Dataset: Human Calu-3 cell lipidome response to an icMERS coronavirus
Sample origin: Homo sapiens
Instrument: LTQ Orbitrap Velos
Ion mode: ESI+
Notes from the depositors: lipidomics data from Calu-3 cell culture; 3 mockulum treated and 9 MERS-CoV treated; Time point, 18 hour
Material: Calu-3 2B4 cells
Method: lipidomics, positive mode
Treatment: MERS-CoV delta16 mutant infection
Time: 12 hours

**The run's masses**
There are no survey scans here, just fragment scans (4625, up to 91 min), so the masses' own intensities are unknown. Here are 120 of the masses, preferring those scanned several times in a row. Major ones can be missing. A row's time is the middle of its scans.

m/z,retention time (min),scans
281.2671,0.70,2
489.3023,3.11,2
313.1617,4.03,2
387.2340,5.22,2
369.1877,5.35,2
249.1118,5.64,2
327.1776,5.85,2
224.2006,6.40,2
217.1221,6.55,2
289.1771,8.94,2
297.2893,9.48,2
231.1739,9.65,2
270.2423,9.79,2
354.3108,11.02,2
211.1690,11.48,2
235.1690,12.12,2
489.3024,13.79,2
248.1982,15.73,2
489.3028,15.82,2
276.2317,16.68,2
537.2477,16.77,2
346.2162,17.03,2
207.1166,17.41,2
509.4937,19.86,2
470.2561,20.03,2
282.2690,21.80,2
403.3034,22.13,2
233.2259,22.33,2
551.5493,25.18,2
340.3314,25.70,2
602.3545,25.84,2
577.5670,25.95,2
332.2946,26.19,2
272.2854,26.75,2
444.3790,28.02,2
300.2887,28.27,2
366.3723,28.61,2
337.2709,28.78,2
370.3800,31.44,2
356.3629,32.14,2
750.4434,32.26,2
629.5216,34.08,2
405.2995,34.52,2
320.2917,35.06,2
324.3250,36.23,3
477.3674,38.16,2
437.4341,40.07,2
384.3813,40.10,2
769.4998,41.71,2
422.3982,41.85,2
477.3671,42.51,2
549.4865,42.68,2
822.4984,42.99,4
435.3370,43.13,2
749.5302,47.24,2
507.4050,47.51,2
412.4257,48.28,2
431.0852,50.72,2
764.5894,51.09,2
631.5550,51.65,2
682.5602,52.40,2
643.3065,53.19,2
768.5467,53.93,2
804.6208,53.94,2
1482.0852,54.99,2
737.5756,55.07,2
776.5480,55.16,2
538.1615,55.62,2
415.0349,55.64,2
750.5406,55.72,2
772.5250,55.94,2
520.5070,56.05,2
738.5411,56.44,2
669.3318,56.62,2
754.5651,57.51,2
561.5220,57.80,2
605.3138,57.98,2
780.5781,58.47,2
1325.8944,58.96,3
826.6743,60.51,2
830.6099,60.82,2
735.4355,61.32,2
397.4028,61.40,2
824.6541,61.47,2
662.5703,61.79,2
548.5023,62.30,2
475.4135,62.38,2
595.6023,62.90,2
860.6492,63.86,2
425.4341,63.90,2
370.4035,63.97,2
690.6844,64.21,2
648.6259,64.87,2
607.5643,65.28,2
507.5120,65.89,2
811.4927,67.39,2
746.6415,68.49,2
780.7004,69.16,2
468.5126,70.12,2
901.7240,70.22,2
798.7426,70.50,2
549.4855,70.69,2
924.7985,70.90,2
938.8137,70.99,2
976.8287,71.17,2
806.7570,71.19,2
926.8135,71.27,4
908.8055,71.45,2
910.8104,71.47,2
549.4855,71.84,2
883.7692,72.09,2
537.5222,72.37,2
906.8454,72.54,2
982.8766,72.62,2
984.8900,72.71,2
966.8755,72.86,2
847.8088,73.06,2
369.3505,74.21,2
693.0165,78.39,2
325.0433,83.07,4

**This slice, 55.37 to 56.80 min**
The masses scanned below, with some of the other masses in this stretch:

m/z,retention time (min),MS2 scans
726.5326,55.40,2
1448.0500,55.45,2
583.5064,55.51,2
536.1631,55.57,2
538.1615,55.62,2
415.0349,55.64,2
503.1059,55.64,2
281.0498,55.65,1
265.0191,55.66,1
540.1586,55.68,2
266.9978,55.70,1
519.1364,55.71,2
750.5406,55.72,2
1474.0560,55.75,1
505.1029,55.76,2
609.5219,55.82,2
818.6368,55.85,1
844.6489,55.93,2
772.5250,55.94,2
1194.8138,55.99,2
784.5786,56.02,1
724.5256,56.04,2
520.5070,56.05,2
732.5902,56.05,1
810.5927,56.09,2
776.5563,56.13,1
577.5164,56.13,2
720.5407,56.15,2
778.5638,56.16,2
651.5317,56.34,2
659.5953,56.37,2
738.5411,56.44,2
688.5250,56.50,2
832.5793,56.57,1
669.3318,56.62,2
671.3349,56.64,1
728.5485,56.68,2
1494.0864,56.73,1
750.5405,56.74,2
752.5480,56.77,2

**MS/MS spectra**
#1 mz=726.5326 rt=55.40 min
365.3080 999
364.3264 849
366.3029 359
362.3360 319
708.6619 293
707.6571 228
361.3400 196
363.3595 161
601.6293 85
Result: Best ion formula, uncertain: C41H75NO7P+. What was isolated is the M+2 isotope of that ion.

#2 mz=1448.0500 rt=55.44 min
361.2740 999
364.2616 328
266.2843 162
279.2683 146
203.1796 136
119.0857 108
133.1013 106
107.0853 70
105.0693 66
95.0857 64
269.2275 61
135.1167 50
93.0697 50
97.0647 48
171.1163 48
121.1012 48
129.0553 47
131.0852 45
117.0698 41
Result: Likely the lipid PE O-36:5 (C41H74NO7P, [2M+H]+). Another ion of the same compound would help confirm this.
Annotated peaks: m/z 93.0697 C7H9+ | m/z 95.0857 C7H11+ | m/z 97.0647 C6H9O+ | m/z 105.0693 C8H9+ | m/z 107.0853 C8H11+ | m/z 117.0698 C9H9+ | m/z 119.0857 C9H11+ | m/z 121.1012 C9H13+ | m/z 129.0553 C6H9O3+ | m/z 131.0852 C10H11+ | m/z 133.1013 C10H13+ | m/z 135.1167 C10H15+ | m/z 171.1163 C13H15+ | m/z 203.1796 C15H23+ | m/z 266.2843 C18H36N+ | m/z 279.2683 C19H35O+ | m/z 361.2740 C23H37O3+ | m/z 364.2616 C18H39NO4P+

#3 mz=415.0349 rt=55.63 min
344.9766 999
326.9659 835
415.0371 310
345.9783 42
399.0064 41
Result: Likely inorganic or metal-containing ion.

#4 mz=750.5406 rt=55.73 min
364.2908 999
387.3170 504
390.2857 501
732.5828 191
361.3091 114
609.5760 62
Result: Best ion formula, uncertain: C43H77NO7P+. A better scan would help confirm this.

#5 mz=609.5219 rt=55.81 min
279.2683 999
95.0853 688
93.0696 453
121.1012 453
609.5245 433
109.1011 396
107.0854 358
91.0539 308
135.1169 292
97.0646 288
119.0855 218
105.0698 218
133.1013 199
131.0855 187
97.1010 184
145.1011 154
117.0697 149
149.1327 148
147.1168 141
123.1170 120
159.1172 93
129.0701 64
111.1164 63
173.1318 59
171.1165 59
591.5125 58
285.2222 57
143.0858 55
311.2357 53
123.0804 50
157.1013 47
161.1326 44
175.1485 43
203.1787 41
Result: Level 4: C41H68O3 | [M+H]+.
Annotated peaks: m/z 91.0539 C7H7+ | m/z 93.0696 C7H9+ | m/z 95.0853 C7H11+ | m/z 97.0646 C6H9O+ | m/z 97.1010 C7H13+ | m/z 105.0698 C8H9+ | m/z 107.0854 C8H11+ | m/z 109.1011 C8H13+ | m/z 111.1164 C8H15+ | m/z 117.0697 C9H9+ | m/z 119.0855 C9H11+ | m/z 121.1012 C9H13+ | m/z 123.0804 C8H11O+ | m/z 123.1170 C9H15+ | m/z 129.0701 C10H9+ | m/z 131.0855 C10H11+ | m/z 133.1013 C10H13+ | m/z 135.1169 C10H15+ | m/z 143.0858 C11H11+ | m/z 145.1011 C11H13+ | m/z 147.1168 C11H15+ | m/z 149.1327 C11H17+ | m/z 157.1013 C12H13+ | m/z 159.1172 C12H15+ | m/z 161.1326 C12H17+ | m/z 171.1165 C13H15+ | m/z 173.1318 C13H17+ | m/z 175.1485 C13H19+ | m/z 279.2683 C19H35O+ | m/z 285.2222 C20H29O+ | m/z 591.5125 C41H67O2+ (loss of H2O) | m/z 609.5245 precursor

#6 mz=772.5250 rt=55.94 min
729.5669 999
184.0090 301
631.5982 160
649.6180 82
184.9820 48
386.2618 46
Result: Best ion formula, uncertain: C43H76NNaO7P+. A better scan would help confirm this. Some main peaks are unassigned, so the spectrum may be mixed.

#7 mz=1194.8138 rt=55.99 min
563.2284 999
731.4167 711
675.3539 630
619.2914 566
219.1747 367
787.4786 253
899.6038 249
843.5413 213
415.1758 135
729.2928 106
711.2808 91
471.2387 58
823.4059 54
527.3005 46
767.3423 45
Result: Best ion formula, uncertain: C73H112NO12+.
Annotated peaks: m/z 219.1747 C15H23O+ | m/z 415.1758 C23H27O7+ | m/z 471.2387 C27H35O7+ | m/z 675.3539 C40H51O9+ | m/z 729.2928 C41H45O12+ | m/z 731.4167 C44H59O9+ | m/z 787.4786 C48H67O9+ | m/z 843.5413 C52H75O9+ | m/z 899.6038 C56H83O9+

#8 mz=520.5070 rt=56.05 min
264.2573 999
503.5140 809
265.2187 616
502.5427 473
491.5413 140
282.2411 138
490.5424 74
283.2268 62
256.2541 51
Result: Best ion formula, uncertain: C34H66NO2+. A better scan would help confirm this. Some main peaks are unassigned, so the spectrum may be mixed.

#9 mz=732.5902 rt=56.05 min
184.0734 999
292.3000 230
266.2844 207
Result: ether phosphatidylcholine; PC O-33:1; C41H82NO7P; [M+H]+. Sum composition; the individual chains are not resolved.
Annotated peaks: m/z 184.0734 C5H15NO4P+ | m/z 266.2844 C18H36N+ | m/z 292.3000 C20H38N+

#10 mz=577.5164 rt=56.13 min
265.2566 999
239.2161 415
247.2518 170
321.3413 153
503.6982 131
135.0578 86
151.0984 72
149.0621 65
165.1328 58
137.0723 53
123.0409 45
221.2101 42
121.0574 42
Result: Best ion formula, uncertain: C37H69O4+. A better scan would help confirm this.

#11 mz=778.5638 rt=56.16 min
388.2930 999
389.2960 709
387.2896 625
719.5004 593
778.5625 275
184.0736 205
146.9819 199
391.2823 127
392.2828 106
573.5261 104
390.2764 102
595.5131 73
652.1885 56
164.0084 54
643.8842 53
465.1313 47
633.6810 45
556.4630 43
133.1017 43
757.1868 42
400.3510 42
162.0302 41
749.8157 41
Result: Best ion formula, uncertain: C45H79NO7P+. What was isolated is the M+2 isotope of that ion.

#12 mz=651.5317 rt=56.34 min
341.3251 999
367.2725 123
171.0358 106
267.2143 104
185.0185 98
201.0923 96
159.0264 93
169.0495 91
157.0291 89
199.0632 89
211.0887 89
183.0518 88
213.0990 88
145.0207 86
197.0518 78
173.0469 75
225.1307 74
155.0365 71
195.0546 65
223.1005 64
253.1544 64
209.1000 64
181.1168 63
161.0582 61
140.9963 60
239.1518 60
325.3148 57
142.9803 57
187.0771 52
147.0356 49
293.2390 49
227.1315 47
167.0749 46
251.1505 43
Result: The ion is C43H71O4+. A better scan would help confirm this. Some main peaks are unassigned, so the spectrum may be mixed.

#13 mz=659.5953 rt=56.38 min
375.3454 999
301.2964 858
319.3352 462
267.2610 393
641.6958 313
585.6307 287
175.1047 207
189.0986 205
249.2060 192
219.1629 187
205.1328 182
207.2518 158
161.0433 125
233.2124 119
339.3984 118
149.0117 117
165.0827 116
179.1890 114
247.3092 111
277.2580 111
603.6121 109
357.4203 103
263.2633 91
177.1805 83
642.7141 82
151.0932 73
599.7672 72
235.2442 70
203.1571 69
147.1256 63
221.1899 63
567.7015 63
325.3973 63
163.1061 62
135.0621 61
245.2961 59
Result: Best ion formula, uncertain: C43H79O4+.

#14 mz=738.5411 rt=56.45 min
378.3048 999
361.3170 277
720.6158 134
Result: The ion is C42H77NO7P+. Likely class: Glycerophospholipids. A better scan would help confirm this.

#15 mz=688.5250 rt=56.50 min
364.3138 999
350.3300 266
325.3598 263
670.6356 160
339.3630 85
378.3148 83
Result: Likely formula C38H74NO7P ([M+H]+, ion C38H75NO7P+). Likely class: Glycerophospholipids. A better scan would help confirm this.
Annotated peaks: m/z 339.3630 C23H47O+

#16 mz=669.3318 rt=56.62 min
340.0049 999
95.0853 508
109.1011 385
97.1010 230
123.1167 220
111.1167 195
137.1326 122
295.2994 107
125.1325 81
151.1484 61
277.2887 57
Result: By mass alone: 151.1484 C11H19+, 137.1326 C10H17+, 125.1325 C9H17+, 123.1167 C9H15+, 111.1167 C8H15+, 109.1011 C8H13+, 97.1010 C7H13+, 95.0853 C7H11+. No confident formula. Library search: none.

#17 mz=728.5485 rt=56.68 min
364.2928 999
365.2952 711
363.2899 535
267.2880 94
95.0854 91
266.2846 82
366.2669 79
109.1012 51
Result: By mass alone: 109.1012 C8H13+, 95.0854 C7H11+. No confident formula. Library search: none.

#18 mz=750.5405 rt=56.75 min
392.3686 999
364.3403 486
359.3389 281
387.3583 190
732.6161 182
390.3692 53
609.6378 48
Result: The ion is C43H77NO7P+. A better scan would help confirm this.

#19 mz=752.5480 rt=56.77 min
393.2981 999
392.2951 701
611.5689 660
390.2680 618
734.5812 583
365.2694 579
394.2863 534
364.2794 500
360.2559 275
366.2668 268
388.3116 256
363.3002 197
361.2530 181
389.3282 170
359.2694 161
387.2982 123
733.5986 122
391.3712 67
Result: Best ion formula, uncertain: C43H77NO7P+. What was isolated is the M+2 isotope of that ion.

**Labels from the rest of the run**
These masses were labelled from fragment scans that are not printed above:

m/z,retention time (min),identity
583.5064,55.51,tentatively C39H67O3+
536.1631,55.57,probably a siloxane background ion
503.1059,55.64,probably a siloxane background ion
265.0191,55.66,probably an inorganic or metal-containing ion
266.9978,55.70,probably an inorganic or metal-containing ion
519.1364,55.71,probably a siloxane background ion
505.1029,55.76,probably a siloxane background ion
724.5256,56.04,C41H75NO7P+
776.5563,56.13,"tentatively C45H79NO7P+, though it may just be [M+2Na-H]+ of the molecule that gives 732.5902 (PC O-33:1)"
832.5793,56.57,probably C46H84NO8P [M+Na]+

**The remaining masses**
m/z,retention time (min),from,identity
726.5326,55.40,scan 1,perhaps an isotope peak of C41H75NO7P+
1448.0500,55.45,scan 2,"likely PE O-36:5, C41H74NO7P [2M+H]+"
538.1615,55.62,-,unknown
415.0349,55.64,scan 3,probably an inorganic or metal-containing ion
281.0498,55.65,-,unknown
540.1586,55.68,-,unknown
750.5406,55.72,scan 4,tentatively C43H77NO7P+
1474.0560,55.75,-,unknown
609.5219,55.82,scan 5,probably C41H68O3 [M+H]+
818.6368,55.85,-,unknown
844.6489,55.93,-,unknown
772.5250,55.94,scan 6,tentatively C43H76NNaO7P+ (the spectrum may be mixed)
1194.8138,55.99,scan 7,tentatively C73H112NO12+
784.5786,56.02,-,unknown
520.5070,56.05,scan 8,tentatively C34H66NO2+ (the spectrum may be mixed)
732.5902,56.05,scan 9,"PC O-33:1, C41H82NO7P [M+H]+"
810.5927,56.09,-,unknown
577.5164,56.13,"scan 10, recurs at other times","tentatively C37H69O4+ (perhaps background, or a peak's tail)"
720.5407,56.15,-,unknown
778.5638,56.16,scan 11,perhaps an isotope peak of C45H79NO7P+
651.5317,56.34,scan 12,probably C43H71O4+ (the spectrum may be mixed)
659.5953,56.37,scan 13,tentatively C43H79O4+
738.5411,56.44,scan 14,probably C42H77NO7P+
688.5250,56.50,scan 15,probably C38H74NO7P [M+H]+
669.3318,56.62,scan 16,unknown
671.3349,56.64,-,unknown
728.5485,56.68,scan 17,unknown
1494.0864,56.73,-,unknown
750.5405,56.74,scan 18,probably C43H77NO7P+
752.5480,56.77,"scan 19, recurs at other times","perhaps an isotope peak of C43H77NO7P+ (perhaps background, or a peak's tail)"